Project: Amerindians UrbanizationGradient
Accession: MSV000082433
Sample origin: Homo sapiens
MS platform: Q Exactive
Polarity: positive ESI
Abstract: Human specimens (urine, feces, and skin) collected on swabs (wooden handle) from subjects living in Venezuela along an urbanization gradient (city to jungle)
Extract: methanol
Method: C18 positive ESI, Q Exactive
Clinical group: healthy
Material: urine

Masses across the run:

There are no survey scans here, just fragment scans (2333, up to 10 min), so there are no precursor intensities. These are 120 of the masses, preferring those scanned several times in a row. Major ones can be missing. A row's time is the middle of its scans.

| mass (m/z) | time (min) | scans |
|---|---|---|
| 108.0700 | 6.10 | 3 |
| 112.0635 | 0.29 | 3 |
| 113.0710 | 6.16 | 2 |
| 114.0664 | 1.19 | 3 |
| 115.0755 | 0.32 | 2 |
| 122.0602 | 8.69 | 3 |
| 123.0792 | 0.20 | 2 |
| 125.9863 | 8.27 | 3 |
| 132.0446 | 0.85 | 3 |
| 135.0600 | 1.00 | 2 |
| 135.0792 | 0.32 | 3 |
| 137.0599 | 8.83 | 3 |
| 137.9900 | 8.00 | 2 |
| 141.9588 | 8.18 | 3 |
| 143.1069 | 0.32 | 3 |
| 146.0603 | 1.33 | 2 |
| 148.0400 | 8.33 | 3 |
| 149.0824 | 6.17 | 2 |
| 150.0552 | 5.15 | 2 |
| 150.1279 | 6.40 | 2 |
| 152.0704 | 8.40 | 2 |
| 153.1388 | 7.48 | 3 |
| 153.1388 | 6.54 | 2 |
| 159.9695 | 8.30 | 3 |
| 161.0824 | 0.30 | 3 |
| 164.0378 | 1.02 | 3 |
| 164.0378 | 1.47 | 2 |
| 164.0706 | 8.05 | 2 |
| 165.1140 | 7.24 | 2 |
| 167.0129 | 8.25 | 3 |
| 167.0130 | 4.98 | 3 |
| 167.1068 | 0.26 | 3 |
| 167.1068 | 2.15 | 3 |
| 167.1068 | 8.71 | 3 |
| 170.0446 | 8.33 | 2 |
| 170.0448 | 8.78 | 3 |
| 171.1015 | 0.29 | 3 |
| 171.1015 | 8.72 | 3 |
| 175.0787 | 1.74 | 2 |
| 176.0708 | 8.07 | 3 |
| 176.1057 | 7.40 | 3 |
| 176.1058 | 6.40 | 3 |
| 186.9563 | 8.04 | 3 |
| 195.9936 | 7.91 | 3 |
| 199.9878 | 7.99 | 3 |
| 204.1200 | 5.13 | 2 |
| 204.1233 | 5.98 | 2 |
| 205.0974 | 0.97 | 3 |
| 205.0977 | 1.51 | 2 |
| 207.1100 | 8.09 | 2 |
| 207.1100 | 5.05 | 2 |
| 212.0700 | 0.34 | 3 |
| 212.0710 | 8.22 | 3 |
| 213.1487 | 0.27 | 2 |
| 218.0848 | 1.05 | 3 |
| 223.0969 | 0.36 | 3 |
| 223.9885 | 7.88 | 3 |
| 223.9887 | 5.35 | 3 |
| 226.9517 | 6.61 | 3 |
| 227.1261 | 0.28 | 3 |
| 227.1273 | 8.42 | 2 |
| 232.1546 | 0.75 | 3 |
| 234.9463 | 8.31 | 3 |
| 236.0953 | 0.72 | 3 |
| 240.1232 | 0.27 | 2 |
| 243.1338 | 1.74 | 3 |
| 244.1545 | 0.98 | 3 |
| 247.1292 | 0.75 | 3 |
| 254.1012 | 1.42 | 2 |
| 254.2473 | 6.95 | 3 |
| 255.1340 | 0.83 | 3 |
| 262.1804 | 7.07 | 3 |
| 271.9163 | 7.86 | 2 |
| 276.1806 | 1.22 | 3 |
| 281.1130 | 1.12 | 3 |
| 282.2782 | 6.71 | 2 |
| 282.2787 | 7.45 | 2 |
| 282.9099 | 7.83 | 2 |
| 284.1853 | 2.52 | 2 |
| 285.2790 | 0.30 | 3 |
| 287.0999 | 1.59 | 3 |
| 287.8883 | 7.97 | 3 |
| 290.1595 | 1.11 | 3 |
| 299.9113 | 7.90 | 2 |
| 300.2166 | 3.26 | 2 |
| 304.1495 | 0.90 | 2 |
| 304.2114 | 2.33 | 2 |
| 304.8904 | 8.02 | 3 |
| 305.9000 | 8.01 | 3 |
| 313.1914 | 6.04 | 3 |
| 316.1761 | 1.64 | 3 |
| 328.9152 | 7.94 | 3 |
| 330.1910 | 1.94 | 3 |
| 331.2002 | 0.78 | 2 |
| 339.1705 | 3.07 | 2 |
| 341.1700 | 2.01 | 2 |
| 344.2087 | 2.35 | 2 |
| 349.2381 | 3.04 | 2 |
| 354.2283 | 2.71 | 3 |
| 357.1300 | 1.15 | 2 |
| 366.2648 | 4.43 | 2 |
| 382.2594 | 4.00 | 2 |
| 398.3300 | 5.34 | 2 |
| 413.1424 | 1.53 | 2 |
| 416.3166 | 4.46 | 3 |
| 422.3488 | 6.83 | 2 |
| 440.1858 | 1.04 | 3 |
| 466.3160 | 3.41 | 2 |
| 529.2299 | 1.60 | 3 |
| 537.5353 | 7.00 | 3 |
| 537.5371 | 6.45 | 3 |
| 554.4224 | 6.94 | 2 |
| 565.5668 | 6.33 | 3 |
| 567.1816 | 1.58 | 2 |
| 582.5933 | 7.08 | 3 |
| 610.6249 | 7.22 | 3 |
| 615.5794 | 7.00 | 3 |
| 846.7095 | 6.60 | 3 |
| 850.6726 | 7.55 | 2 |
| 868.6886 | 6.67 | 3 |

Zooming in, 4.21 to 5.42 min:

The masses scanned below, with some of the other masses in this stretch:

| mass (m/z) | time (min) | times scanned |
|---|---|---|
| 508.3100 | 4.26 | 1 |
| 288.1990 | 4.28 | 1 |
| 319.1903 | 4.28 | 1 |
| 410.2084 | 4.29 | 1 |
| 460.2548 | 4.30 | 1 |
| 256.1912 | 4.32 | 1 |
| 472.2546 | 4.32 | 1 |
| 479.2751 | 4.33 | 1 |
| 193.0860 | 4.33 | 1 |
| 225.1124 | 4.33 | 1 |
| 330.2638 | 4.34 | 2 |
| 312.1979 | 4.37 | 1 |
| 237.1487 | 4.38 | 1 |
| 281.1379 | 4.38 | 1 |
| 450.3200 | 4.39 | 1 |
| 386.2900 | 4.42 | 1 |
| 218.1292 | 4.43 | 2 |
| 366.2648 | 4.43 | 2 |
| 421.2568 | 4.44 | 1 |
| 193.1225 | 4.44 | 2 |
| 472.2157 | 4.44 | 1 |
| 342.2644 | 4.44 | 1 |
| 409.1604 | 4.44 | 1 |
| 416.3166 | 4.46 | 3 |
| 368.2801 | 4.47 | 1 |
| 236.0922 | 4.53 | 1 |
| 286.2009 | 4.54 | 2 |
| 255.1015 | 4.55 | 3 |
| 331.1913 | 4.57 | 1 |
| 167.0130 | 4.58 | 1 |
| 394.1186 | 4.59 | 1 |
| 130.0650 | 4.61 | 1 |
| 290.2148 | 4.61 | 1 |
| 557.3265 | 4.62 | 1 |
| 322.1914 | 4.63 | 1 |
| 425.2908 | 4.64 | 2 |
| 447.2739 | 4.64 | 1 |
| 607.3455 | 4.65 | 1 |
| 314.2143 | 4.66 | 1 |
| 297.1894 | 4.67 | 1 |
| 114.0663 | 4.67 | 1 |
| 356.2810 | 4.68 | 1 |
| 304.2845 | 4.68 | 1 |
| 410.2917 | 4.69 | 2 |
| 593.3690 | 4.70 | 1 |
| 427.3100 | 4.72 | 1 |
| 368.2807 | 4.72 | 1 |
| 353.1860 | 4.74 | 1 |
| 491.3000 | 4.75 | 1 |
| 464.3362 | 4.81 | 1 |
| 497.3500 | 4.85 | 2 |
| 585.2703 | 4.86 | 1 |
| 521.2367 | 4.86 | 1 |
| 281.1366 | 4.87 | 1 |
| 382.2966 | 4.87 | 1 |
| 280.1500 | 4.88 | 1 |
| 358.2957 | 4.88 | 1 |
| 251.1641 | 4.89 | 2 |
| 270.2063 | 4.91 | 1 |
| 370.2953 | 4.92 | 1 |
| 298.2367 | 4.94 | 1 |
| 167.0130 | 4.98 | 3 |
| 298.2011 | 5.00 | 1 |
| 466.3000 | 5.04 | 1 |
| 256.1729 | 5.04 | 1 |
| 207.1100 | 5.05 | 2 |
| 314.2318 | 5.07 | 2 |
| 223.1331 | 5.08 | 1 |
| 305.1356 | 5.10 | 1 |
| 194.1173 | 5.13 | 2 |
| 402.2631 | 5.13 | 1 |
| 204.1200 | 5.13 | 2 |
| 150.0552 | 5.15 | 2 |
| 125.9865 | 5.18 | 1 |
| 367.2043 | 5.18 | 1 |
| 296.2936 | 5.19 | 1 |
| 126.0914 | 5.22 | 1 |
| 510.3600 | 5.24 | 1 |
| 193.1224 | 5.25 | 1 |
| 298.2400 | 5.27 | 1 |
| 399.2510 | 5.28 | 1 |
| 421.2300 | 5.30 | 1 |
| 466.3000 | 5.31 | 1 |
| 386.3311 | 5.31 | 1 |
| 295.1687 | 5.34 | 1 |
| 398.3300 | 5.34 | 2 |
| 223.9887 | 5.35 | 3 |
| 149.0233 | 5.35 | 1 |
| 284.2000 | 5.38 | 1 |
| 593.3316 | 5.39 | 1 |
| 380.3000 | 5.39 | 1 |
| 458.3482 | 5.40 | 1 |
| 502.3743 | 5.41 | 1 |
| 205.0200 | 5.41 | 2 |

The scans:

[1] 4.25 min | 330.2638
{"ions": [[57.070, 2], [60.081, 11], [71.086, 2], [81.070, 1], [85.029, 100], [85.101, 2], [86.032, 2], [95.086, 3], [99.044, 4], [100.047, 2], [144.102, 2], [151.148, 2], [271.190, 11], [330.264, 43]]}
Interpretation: [M+H]+ of CAR 11:0, C18H35NO4 (rule-based lipid annotation). The spectrum gives chain length, not branching or attachment site.
Annotated peaks:
  60.081 = C3H10N+
  85.029 = C4H5O2+
  99.044 = C5H7O2+
  271.190 = C15H27O4+ loss of C3H9N
  330.264 = C18H36NO4+ (precursor)

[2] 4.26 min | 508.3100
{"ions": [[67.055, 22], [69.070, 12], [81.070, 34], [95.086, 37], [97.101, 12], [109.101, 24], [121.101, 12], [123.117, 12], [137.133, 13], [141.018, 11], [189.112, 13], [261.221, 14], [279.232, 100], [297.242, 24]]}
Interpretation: Ion C24H46NO10+, likely [M+NH4]+ of C24H42O10; structure open. Likely class: Fatty Acyls.
Annotated peaks:
  67.055 = C5H7+
  69.070 = C5H9+
  81.070 = C6H9+
  95.086 = C7H11+
  97.101 = C7H13+
  109.101 = C8H13+
  121.101 = C9H13+
  123.117 = C9H15+
  137.133 = C10H17+
  141.018 = C6H5O4+
  189.112 = C9H17O4+
  261.221 = C18H29O+
  279.232 = C18H31O2+
  297.242 = C18H33O3+
Structure candidates for C24H42O10 [M+NH4]+, most likely first:
  0.11 12-Hydroxy-13-O-glucuronoside-octadec-9Z-enoate, CCCCCC(O)C(CC=CCCCCCCCC(=O)O)OC1OC(C(=O)O)C(O)C(O)C1O
  0.11 12-O-Glucuronoside-13-hydroxyoctadec-9Z-enoate, CCCCCC(OC1OC(C(=O)O)C(O)C(O)C1O)C(O)CC=CCCCCCCCC(=O)O
  0.06 9-Hydroxy-10-O-glucuronoside-12Z-octadecenoate, CCCCCC=CCC(OC1OC(C(=O)O)C(O)C(O)C1O)C(O)CCCCCCCC(=O)O
  0.04 10-Hydroxy-octadec-12Z-enoate-9-glucuronide, CCCCCC=CCC(O)C(CCCCCCCC(=O)O)OC1OC(C(=O)O)C(O)C(O)C1O
  0.68 other

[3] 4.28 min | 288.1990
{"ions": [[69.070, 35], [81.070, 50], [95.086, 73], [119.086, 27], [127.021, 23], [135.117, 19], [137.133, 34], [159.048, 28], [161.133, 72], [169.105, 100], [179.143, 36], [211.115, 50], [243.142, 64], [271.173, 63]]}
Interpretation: Tentative composition C15H30NO2S+.
Annotated peaks:
  69.070 = C5H9+
  81.070 = C6H9+
  95.086 = C7H11+
  119.086 = C9H11+
  127.021 = C6H7OS+
  135.117 = C10H15+
  137.133 = C10H17+
  159.048 = C7H11O2S+
  161.133 = C12H17+
  169.105 = C10H17S+
  179.143 = C12H19O+
  211.115 = C12H19OS+
  243.142 = C13H23O2S+ loss of C2H7N
  271.173 = C15H27O2S+ loss of NH3

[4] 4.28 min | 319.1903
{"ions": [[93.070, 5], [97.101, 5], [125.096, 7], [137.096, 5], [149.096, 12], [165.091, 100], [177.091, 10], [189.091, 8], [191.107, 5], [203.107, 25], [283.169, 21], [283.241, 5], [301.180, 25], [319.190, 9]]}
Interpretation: Composition C19H27O4+; not identified further.
Annotated peaks:
  93.070 = C7H9+
  97.101 = C7H13+
  125.096 = C8H13O+
  137.096 = C9H13O+
  149.096 = C10H13O+
  165.091 = C10H13O2+
  177.091 = C11H13O2+
  189.091 = C12H13O2+
  191.107 = C12H15O2+
  203.107 = C13H15O2+
  283.169 = C19H23O2+ loss of 2 H2O
  301.180 = C19H25O3+ loss of H2O
  319.190 = C19H27O4+ (precursor)

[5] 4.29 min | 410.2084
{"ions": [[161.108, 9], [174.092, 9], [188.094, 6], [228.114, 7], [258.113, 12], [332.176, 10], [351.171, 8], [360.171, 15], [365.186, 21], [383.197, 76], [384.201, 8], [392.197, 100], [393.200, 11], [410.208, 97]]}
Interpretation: Ion C23H28N3O4+, likely [M+H]+ of C23H27N3O4; structure open.
Annotated peaks:
  161.108 = C10H13N2+
  174.092 = C11H12NO+
  228.114 = C13H14N3O+
  258.113 = C15H16NO3+
  332.176 = C21H22N3O+ loss of C2H6O3
  351.171 = C21H23N2O3+ loss of C2H5NO
  360.171 = C22H22N3O2+
  365.186 = C22H25N2O3+ loss of CH3NO
  383.197 = C22H27N2O4+ loss of HCN
  392.197 = C23H26N3O3+ loss of H2O
  410.208 = C23H28N3O4+ (precursor)

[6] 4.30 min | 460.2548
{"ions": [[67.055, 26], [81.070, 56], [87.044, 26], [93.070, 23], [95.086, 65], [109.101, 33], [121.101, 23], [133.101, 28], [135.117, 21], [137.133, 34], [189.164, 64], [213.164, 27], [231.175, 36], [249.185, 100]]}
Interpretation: Ion C22H38NO9+, likely [M+NH4]+ of C22H34O9; structure open.
Annotated peaks:
  67.055 = C5H7+
  81.070 = C6H9+
  87.044 = C4H7O2+
  93.070 = C7H9+
  95.086 = C7H11+
  109.101 = C8H13+
  121.101 = C9H13+
  133.101 = C10H13+
  135.117 = C10H15+
  137.133 = C10H17+
  189.164 = C14H21+
  213.164 = C16H21+
  231.175 = C16H23O+
  249.185 = C16H25O2+

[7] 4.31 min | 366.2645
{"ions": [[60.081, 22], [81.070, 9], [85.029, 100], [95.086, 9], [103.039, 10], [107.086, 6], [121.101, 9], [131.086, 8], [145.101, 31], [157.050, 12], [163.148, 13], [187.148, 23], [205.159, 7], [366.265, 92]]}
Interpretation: Lipid: CAR 14:3 (C21H35NO4, [M+H]+).
Annotated peaks:
  60.081 = C3H10N+
  81.070 = C6H9+
  85.029 = C4H5O2+
  95.086 = C7H11+
  103.039 = C4H7O3+
  107.086 = C8H11+
  121.101 = C9H13+
  131.086 = C10H11+
  145.101 = C11H13+
  157.050 = C7H9O4+
  163.148 = C12H19+
  187.148 = C14H19+
  205.159 = C14H21O+
  366.265 = C21H36NO4+ (precursor)

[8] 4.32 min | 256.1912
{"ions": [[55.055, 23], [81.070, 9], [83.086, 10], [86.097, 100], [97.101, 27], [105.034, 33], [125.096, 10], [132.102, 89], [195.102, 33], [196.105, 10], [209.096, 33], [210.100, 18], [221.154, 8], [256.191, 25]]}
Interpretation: Composition C14H26NO3+; not identified further.
Annotated peaks:
  55.055 = C4H7+
  81.070 = C6H9+
  83.086 = C6H11+
  86.097 = C5H12N+
  97.101 = C7H13+
  105.034 = C7H5O+
  125.096 = C8H13O+
  132.102 = C6H14NO2+
  221.154 = C14H21O2+ loss of H2O + NH3
  256.191 = C14H26NO3+ (precursor)

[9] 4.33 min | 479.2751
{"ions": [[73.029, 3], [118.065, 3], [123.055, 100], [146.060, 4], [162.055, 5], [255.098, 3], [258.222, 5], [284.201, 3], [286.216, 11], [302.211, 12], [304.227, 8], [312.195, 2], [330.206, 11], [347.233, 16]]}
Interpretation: Composition C25H39N2O7+; not identified further.
Annotated peaks:
  123.055 = C6H7N2O+
  162.055 = C9H8NO2+
  258.222 = C18H28N+
  286.216 = C19H28NO+
  302.211 = C19H28NO2+
  304.227 = C19H30NO2+
  330.206 = C20H28NO3+
  347.233 = C20H31N2O3+

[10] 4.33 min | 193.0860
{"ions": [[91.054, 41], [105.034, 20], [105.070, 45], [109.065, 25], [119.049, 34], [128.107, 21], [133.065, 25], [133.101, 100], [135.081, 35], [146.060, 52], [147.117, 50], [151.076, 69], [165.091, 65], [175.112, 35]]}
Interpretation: Composition C11H13O3+; not identified further.
Annotated peaks:
  91.054 = C7H7+
  105.034 = C7H5O+ loss of C4H8O2
  105.070 = C8H9+ loss of C3H4O3
  109.065 = C7H9O+ loss of C4H4O2
  119.049 = C8H7O+ loss of C3H6O2
  133.065 = C9H9O+ loss of C2H4O2
  135.081 = C9H11O+ loss of C2H2O2
  151.076 = C9H11O2+ loss of C2H2O
  165.091 = C10H13O2+ loss of CO

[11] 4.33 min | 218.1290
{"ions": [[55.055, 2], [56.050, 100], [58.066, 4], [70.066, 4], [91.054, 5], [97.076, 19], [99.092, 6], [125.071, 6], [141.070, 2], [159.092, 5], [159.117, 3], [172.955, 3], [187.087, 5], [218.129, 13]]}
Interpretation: C12H15N3O, [M+H]+: Noramidopyrine or an isomer (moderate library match). CNc1c(C)n(C)n(-c2ccccc2)c1=O. (Organoheterocyclic compounds / Azoles).
Annotated peaks:
  56.050 = C3H6N+
  58.066 = C3H8N+
  70.066 = C4H8N+
  97.076 = C5H9N2+
  159.092 = C10H11N2+ loss of C2H5NO
  218.129 = C12H16N3O+ (precursor)

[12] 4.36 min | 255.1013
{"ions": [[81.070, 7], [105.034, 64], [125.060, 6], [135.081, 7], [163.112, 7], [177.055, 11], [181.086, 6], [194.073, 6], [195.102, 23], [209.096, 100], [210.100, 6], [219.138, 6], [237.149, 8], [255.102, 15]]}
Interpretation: Level 3: C16H14O3 | [M+H]+ | Ketoprofen or isomer | CC(C(=O)O)c1cccc(C(=O)c2ccccc2)c1.
Annotated peaks:
  105.034 = C7H5O+
  177.055 = C10H9O3+ loss of C6H6
  209.096 = C15H13O+ loss of CH2O2
  255.102 = C16H15O3+ (precursor)

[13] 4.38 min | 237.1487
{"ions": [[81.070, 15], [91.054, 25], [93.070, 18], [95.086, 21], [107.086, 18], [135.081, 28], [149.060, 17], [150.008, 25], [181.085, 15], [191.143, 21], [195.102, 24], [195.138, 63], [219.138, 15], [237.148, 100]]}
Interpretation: Composition C14H21O3+; not identified further.
Annotated peaks:
  81.070 = C6H9+
  91.054 = C7H7+
  93.070 = C7H9+
  95.086 = C7H11+
  107.086 = C8H11+
  135.081 = C9H11O+
  149.060 = C9H9O2+ loss of C5H12O
  181.085 = C10H13O3+ loss of C4H8
  191.143 = C13H19O+ loss of CH2O2
  195.102 = C11H15O3+ loss of C3H6
  195.138 = C12H19O2+ loss of C2H2O
  219.138 = C14H19O2+ loss of H2O
  237.148 = C14H21O3+ (precursor)

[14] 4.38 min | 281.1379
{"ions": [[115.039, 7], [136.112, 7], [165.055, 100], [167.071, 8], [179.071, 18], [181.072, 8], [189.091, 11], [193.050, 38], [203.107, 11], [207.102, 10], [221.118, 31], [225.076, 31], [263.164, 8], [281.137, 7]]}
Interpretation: Composition C15H21O5+; not identified further.
Annotated peaks:
  115.039 = C5H7O3+
  165.055 = C9H9O3+
  167.071 = C9H11O3+
  179.071 = C10H11O3+
  189.091 = C12H13O2+ loss of C3H8O3
  193.050 = C10H9O4+ loss of C5H12O
  203.107 = C13H15O2+ loss of C2H6O3
  207.102 = C12H15O3+ loss of C3H6O2
  221.118 = C13H17O3+ loss of C2H4O2
  225.076 = C11H13O5+ loss of C4H8
  281.137 = C15H21O5+ (precursor)

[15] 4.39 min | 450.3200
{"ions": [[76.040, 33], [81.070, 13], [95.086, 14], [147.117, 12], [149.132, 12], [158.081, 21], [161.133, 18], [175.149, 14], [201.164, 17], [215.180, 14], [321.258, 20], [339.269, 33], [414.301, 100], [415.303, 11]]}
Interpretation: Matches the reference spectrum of Glycoursodeoxycholic acid. Formula C26H43NO5, ion [M+H]+, structure CC(CCC(=O)NCC(=O)O)C1CCC2C3C(O)CC4CC(O)CCC4(C)C3CCC12C. (Lipids and lipid-like molecules / Steroids and steroid derivatives).
Annotated peaks:
  76.040 = C2H6NO2+
  81.070 = C6H9+
  95.086 = C7H11+
  147.117 = C11H15+
  149.132 = C11H17+
  158.081 = C7H12NO3+
  161.133 = C12H17+
  175.149 = C13H19+
  201.164 = C15H21+
  215.180 = C16H23+
  321.258 = C24H33+
  339.269 = C24H35O+
  414.301 = C26H40NO3+ loss of 2 H2O

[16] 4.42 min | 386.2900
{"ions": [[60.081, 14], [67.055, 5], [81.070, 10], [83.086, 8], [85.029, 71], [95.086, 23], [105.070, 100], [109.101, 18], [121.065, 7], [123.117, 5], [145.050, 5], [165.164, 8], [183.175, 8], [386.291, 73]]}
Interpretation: CAR 14:1;O, C21H39NO5, [M+H]+; acylcarnitine by its class-specific fragments.
Annotated peaks:
  60.081 = C3H10N+
  67.055 = C5H7+
  81.070 = C6H9+
  83.086 = C6H11+
  85.029 = C4H5O2+
  95.086 = C7H11+
  105.070 = C8H9+
  109.101 = C8H13+
  121.065 = C8H9O+
  123.117 = C9H15+
  145.050 = C6H9O4+
  165.164 = C12H21+
  183.175 = C12H23O+
  386.291 = C21H40NO5+ (precursor)

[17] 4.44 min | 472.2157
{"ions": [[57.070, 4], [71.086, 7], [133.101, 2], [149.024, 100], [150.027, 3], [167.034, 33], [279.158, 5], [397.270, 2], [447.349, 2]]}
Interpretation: Ion C22H34NO10+, likely [M+NH4]+ of C22H30O10; structure open. Likely class: Organooxygen compounds.
Annotated peaks:
  71.086 = C5H11+
  149.024 = C8H5O3+
  167.034 = C8H7O4+
  279.158 = C16H23O4+
Structure candidates for C22H30O10 [M+NH4]+, most likely first:
  0.28 CCCCC(CC)COC(=O)c1ccccc1C(=O)OC1OC(C(=O)O)C(O)C(O)C1O
  0.72 other

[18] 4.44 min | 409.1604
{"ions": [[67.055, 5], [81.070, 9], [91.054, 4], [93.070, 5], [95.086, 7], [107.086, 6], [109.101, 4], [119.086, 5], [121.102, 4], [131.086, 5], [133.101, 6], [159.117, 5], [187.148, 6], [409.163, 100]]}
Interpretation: By mass alone: 159.117 C12H15+, 133.101 C10H13+, 131.086 C10H11+, 121.102 C9H13+, 119.086 C9H11+, 109.101 C8H13+, 107.086 C8H11+, 95.086 C7H11+, 93.070 C7H9+, 91.054 C7H7+, 81.070 C6H9+, 67.055 C5H7+. Tentative formulas, best first: C19H25N2O8+, score 0.46. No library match.

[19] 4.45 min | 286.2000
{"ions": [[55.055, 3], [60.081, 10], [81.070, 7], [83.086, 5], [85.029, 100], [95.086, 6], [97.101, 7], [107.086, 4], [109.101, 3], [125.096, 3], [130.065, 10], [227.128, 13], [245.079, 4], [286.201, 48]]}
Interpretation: Level 3: CAR 8:1 | C15H27NO4 | [M+H]+.
Annotated peaks:
  60.081 = C3H10N+
  81.070 = C6H9+
  83.086 = C6H11+
  85.029 = C4H5O2+
  95.086 = C7H11+
  97.101 = C7H13+
  130.065 = C9H8N+
  227.128 = C12H19O4+ loss of C3H9N
  286.201 = C15H28NO4+ (precursor)

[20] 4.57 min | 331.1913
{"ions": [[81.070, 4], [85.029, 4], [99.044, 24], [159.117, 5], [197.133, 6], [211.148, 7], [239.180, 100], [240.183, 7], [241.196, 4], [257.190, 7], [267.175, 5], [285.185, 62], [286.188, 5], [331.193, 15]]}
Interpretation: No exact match. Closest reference: Gibberellin A12, C=C1CC23CC1CCC2C1(C)CCCC(C)(C(=O)O)C1C3C(=O)O ([M+H]+ 333.2060), shifted by -2.0157 (-H2). Ion C20H27O4+, neutral C20H26O4. Reads as two fewer hydrogens (one more ring or double bond). The formula is firmer than the structure.
Annotated peaks:
  81.070 = C6H9+
  159.117 = C12H15+
  197.133 = C15H17+
  211.148 = C16H19+
  239.180 = C18H23+ loss of C2H4O4
  241.196 = C18H25+ loss of C2H2O4
  257.190 = C18H25O+ loss of C2H2O3
  267.175 = C19H23O+ loss of CH2O2 + H2O
  285.185 = C19H25O2+ loss of CH2O2
  331.193 = C20H27O4+ (precursor)

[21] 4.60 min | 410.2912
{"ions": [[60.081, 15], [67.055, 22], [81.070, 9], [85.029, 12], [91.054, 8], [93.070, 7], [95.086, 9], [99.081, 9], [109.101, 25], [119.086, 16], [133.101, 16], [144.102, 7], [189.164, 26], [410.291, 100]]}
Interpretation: [M+H]+ of CAR 16:3;O, C23H39NO5 (rule-based lipid annotation). The places of the oxygens and of any double bond are not determined.
Annotated peaks:
  60.081 = C3H10N+
  67.055 = C5H7+
  81.070 = C6H9+
  85.029 = C4H5O2+
  91.054 = C7H7+
  93.070 = C7H9+
  95.086 = C7H11+
  99.081 = C6H11O+
  109.101 = C8H13+
  119.086 = C9H11+
  133.101 = C10H13+
  144.102 = C7H14NO2+
  189.164 = C14H21+
  410.291 = C23H40NO5+ (precursor)

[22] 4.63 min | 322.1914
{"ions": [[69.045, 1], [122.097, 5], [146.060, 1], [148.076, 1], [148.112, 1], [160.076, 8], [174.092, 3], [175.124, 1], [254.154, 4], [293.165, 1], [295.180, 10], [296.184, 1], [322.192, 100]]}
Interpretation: Composition C20H24N3O+; not identified further.
Annotated peaks:
  69.045 = C3H5N2+
  122.097 = C8H12N+
  146.060 = C9H8NO+
  148.076 = C9H10NO+
  148.112 = C10H14N+
  160.076 = C10H10NO+
  174.092 = C11H12NO+
  175.124 = C11H15N2+
  254.154 = C17H20NO+ loss of C3H4N2
  293.165 = C19H21N2O+ loss of CH3N
  295.180 = C19H23N2O+ loss of HCN
  322.192 = C20H24N3O+ (precursor)

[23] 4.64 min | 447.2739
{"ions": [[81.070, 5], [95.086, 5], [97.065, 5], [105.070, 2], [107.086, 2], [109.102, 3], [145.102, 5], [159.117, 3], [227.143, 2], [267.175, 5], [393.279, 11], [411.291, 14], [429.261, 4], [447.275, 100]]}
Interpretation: Tentative composition C26H39O6+.
Annotated peaks:
  81.070 = C6H9+
  95.086 = C7H11+
  97.065 = C6H9O+
  105.070 = C8H9+
  107.086 = C8H11+
  109.102 = C8H13+
  145.102 = C11H13+
  159.117 = C12H15+
  227.143 = C16H19O+
  267.175 = C19H23O+
  447.275 = C26H39O6+ (precursor)

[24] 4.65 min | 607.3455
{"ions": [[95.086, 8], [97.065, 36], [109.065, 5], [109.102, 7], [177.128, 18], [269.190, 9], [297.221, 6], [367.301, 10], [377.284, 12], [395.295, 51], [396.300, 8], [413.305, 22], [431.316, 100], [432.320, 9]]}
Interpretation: Ion C33H51O10+, likely [M+H]+ of C33H50O10; structure open. Likely class: Steroids and steroid derivatives.
Annotated peaks:
  95.086 = C7H11+
  97.065 = C6H9O+
  109.065 = C7H9O+
  109.102 = C8H13+
  177.128 = C12H17O+
  269.190 = C19H25O+
  297.221 = C21H29O+
  367.301 = C26H39O+
  377.284 = C27H37O+
  395.295 = C27H39O2+
  413.305 = C27H41O3+
  431.316 = C27H43O4+

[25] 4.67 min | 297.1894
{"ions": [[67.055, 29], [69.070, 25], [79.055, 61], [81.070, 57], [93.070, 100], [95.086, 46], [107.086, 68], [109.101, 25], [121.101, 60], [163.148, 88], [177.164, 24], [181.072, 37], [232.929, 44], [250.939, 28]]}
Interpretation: By mass alone: 163.148 C12H19+, 121.101 C9H13+, 109.101 C8H13+, 107.086 C8H11+, 95.086 C7H11+, 93.070 C7H9+, 81.070 C6H9+, 79.055 C6H7+, 69.070 C5H9+, 67.055 C5H7+. Tentative formulas, best first: C17H29O2S+, score 0.19. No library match.

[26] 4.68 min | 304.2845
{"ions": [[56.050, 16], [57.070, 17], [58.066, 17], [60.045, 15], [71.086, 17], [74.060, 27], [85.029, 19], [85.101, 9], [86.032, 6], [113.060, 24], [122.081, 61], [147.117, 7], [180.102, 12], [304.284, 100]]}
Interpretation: Composition C17H38NO3+; not identified further.
Annotated peaks:
  56.050 = C3H6N+
  57.070 = C4H9+
  58.066 = C3H8N+
  60.045 = C2H6NO+
  71.086 = C5H11+
  74.060 = C3H8NO+
  85.029 = C4H5O2+
  85.101 = C6H13+
  113.060 = C6H9O2+
  122.081 = C4H12NO3+
  147.117 = C11H15+
  304.284 = C17H38NO3+ (precursor)
Structure candidates for C17H38NO3 [M]+, most likely first:
  0.13 CCCCCCCCCCCCC[N+](O)(CCO)CCO (in silico)
  0.87 other

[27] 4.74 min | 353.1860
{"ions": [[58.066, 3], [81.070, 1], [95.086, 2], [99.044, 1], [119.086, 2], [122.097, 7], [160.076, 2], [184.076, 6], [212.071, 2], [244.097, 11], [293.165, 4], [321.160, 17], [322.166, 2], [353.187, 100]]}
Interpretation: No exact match. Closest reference: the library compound, COC(=O)C12CC3CC(C(C)O)C1N(CCc1c2[nH]c2ccccc12)C3 ([M+H-H2O]+ 337.1911), shifted by +15.9949 (+O). Ion formula C21H25N2O3+. The link is tentative.
Annotated peaks:
  58.066 = C3H8N+
  122.097 = C8H12N+
  160.076 = C10H10NO+
  184.076 = C12H10NO+
  212.071 = C13H10NO2+
  244.097 = C14H14NO3+
  293.165 = C19H21N2O+ loss of C2H4O2
  321.160 = C20H21N2O2+ loss of CH4O
  353.187 = C21H25N2O3+ (precursor)

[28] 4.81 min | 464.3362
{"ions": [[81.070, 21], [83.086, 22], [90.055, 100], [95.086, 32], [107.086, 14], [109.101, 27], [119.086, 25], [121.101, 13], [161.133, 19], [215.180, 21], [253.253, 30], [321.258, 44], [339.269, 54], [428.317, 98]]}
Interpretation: Likely Ala-DCA, CC(NC(=O)CCC(C)C1CCC2C3CCC4CC(O)CCC4(C)C3CC(O)C12C)C(=O)O or a close isomer (C27H45NO5, [M+H]+). Likely class: Steroids and steroid derivatives.
Annotated peaks:
  81.070 = C6H9+
  83.086 = C6H11+
  90.055 = C3H8NO2+
  95.086 = C7H11+
  107.086 = C8H11+
  109.101 = C8H13+
  119.086 = C9H11+
  121.101 = C9H13+
  161.133 = C12H17+
  215.180 = C16H23+
  253.253 = C17H33O+
  321.258 = C24H33+
  339.269 = C24H35O+
  428.317 = C27H42NO3+ loss of 2 H2O

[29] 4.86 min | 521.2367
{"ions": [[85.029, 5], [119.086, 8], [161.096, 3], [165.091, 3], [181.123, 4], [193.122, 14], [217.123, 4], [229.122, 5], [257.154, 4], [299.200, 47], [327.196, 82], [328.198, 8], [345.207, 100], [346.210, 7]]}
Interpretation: Ion C27H37O10+, likely [M+H]+ of C27H36O10; structure open.
Annotated peaks:
  85.029 = C4H5O2+
  119.086 = C9H11+
  181.123 = C11H17O2+
  193.122 = C12H17O2+
  229.122 = C15H17O2+
  299.200 = C20H27O2+
  327.196 = C21H27O3+
  345.207 = C21H29O4+
Structure candidates for C27H36O10 [M+H]+, most likely first:
  0.42 CCCCCc1cc(O)c2c(c1)OC(C)(C)C1CCC(C(=O)OC3OC(C(=O)O)C(O)C(O)C3O)=CC21
  0.05 CCCCCc1cc(OC2OC(C(=O)O)C(O)C(O)C2O)c2c(c1)OC(C)(C)C1CCC(C(=O)O)=CC21
  0.53 other

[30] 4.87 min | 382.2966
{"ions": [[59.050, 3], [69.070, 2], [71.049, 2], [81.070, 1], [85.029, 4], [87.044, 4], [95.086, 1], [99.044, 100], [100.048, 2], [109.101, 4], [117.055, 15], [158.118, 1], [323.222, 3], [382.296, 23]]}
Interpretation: Composition C22H40NO4+; not identified further.
Annotated peaks:
  87.044 = C4H7O2+
  99.044 = C5H7O2+
  109.101 = C8H13+
  117.055 = C5H9O3+
  382.296 = C22H40NO4+ (precursor)

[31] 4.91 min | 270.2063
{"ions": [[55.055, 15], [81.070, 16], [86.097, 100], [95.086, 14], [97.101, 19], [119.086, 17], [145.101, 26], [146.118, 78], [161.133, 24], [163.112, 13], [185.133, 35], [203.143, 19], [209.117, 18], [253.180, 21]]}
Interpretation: Composition C15H28NO3+; not identified further. Likely class: Carboxylic acids and derivatives.
Annotated peaks:
  55.055 = C4H7+
  81.070 = C6H9+
  86.097 = C5H12N+
  95.086 = C7H11+
  97.101 = C7H13+
  119.086 = C9H11+
  145.101 = C11H13+
  146.118 = C7H16NO2+
  161.133 = C12H17+
  185.133 = C14H17+
  203.143 = C14H19O+
  253.180 = C15H25O3+ loss of NH3

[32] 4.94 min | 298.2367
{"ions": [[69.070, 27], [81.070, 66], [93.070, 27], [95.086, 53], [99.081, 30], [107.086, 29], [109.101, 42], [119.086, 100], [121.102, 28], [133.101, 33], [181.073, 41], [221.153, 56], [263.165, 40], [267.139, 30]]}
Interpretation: Tentative composition C17H32NO3+.
Annotated peaks:
  69.070 = C5H9+
  81.070 = C6H9+
  93.070 = C7H9+
  95.086 = C7H11+
  99.081 = C6H11O+
  107.086 = C8H11+
  109.101 = C8H13+
  119.086 = C9H11+
  121.102 = C9H13+
  133.101 = C10H13+
  221.153 = C14H21O2+

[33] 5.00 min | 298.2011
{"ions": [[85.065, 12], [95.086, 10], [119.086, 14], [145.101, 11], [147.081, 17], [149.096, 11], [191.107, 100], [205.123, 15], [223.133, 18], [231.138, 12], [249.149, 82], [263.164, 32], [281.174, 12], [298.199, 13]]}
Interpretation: Ion C16H28NO4+, likely [M+NH4]+ of C16H24O4; structure open.
Annotated peaks:
  85.065 = C5H9O+
  95.086 = C7H11+
  119.086 = C9H11+
  145.101 = C11H13+
  147.081 = C10H11O+
  149.096 = C10H13O+
  205.123 = C13H17O2+
  223.133 = C13H19O3+ loss of C3H9NO
  231.138 = C15H19O2+
  249.149 = C15H21O3+
  263.164 = C16H23O3+ loss of H2O + NH3
  281.174 = C16H25O4+ loss of NH3
  298.199 = C16H28NO4+ (precursor)

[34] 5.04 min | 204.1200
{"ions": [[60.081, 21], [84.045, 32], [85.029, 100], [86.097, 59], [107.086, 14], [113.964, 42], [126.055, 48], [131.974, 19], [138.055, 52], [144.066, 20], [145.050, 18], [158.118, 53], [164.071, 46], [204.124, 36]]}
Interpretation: By mass alone: 144.066 C6H10NO3+, 60.081 C3H10N+. No formula scored well. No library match.

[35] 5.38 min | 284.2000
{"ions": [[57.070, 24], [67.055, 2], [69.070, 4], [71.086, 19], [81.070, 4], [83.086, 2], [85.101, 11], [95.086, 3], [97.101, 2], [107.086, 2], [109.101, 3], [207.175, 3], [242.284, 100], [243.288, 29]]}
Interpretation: By mass alone: 85.101 C6H13+, 71.086 C5H11+, 57.070 C4H9+. No formula scored well. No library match.

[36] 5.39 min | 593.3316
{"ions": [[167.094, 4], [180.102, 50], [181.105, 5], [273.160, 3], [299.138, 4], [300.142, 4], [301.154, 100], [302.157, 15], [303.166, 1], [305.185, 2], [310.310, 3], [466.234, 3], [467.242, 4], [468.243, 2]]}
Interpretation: Ion C33H45N4O6+, likely [M+H]+ of C33H44N4O6; structure open. Likely class: Tetrapyrroles and derivatives.
Annotated peaks:
  180.102 = C10H14NO2+
  299.138 = C17H19N2O3+
  301.154 = C17H21N2O3+

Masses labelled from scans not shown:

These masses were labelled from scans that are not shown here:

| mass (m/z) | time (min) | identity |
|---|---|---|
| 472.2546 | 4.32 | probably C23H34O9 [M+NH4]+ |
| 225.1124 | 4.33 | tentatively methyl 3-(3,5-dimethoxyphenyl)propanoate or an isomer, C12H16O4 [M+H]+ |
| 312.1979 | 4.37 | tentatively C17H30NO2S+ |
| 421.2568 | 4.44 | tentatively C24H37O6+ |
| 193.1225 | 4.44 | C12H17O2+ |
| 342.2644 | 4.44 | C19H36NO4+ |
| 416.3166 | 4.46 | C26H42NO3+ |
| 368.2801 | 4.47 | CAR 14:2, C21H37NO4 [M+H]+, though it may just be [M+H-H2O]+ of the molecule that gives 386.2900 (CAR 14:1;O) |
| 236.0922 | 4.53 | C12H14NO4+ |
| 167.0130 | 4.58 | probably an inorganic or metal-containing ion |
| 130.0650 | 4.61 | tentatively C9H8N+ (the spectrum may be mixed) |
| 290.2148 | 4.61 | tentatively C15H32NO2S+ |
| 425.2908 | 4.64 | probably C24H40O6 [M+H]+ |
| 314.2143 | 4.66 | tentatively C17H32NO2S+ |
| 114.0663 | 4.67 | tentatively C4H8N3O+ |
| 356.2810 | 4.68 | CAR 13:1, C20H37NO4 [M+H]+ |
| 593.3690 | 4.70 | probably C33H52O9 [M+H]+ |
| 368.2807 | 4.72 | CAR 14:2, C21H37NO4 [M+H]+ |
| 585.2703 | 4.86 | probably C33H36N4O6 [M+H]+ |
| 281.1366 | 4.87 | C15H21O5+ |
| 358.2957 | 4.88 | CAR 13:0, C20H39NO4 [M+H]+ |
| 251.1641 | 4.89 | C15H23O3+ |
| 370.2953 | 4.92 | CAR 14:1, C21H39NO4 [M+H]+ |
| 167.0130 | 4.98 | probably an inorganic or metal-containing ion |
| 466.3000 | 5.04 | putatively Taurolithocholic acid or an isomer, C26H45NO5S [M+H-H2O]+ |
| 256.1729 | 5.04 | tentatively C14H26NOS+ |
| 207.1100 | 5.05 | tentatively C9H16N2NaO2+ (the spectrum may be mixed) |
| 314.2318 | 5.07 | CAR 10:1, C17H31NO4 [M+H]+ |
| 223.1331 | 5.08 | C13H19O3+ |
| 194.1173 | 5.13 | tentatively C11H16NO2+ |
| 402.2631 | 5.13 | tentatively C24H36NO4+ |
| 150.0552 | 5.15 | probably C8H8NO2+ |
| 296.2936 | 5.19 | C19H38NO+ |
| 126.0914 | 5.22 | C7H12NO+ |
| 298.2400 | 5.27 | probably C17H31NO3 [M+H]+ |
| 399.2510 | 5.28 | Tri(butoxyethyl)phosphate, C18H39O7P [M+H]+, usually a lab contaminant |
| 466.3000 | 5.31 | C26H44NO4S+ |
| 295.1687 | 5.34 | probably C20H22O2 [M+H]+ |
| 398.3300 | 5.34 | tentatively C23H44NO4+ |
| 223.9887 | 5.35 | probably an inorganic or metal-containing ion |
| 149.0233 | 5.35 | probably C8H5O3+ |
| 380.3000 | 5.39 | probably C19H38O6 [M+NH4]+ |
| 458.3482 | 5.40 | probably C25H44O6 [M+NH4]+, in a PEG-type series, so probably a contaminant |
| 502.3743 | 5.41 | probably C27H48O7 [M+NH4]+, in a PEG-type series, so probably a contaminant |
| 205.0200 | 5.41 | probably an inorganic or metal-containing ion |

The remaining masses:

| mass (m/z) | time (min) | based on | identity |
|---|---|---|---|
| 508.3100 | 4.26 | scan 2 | probably C24H42O10 [M+NH4]+ |
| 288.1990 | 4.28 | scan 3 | tentatively C15H30NO2S+ |
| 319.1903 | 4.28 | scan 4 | C19H27O4+ |
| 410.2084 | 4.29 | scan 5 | probably C23H27N3O4 [M+H]+ |
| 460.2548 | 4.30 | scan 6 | probably C22H34O9 [M+NH4]+ |
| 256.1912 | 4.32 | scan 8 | C14H26NO3+ |
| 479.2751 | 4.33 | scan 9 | C25H39N2O7+ |
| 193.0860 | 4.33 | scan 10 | C11H13O3+ |
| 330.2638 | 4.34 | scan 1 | CAR 11:0, C18H35NO4 [M+H]+ |
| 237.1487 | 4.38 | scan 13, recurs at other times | C14H21O3+ (perhaps background, or a peak's tail) |
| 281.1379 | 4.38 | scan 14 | C15H21O5+ |
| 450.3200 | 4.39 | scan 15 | putatively Glycoursodeoxycholic acid, C26H43NO5 [M+H]+ |
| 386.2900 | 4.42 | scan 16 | CAR 14:1;O, C21H39NO5 [M+H]+ |
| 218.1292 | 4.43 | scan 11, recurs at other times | tentatively Noramidopyrine or an isomer, C12H15N3O [M+H]+ (perhaps background, or a peak's tail) |
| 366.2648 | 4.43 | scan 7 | CAR 14:3, C21H35NO4 [M+H]+ |
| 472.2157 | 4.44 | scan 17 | probably C22H30O10 [M+NH4]+ |
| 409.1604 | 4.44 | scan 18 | unknown |
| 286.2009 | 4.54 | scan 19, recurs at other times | CAR 8:1, C15H27NO4 [M+H]+ (perhaps background, or a peak's tail) |
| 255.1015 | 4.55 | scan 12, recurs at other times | tentatively Ketoprofen or an isomer, C16H14O3 [M+H]+ (perhaps background, or a peak's tail) |
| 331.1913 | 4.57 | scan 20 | probably C20H26O4 [M+H]+ |
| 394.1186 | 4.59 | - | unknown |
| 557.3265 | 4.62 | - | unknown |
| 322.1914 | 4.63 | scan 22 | C20H24N3O+ |
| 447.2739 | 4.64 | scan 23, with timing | tentatively C26H39O6+, though it may just be [M+Na]+ of the molecule that gives 425.2908 (C24H40O6) |
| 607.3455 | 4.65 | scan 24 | probably C33H50O10 [M+H]+ |
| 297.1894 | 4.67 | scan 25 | unknown |
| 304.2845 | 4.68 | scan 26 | C17H38NO3+ |
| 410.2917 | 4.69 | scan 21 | CAR 16:3;O, C23H39NO5 [M+H]+ |
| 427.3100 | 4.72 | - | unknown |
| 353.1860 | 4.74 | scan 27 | C21H25N2O3+ |
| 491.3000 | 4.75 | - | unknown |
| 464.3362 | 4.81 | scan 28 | likely Ala-DCA or an isomer, C27H45NO5 [M+H]+ |
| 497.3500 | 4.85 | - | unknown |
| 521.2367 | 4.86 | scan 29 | probably C27H36O10 [M+H]+ |
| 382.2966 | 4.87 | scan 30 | C22H40NO4+ |
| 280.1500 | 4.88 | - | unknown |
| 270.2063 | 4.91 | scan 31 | C15H28NO3+ |
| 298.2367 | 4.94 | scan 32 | tentatively C17H32NO3+ |
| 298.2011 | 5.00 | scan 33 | probably C16H24O4 [M+NH4]+ |
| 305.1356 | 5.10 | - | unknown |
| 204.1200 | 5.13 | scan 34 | unknown |
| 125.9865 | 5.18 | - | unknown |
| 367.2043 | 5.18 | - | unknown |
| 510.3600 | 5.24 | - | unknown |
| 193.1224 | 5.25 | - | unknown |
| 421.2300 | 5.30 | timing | probably [M+Na]+ of the molecule that gives 399.2510 (Tri(butoxyethyl)phosphate), usually a lab contaminant |
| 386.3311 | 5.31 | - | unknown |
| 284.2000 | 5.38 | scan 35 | unknown |
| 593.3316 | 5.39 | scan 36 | probably C33H44N4O6 [M+H]+ |

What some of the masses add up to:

- At 5.28 min, 2 masses probably come from one molecule, Tri(butoxyethyl)phosphate (C18H39O7P), usually a lab contaminant: 399.2510 [M+H]+ and 421.2300 [M+Na]+.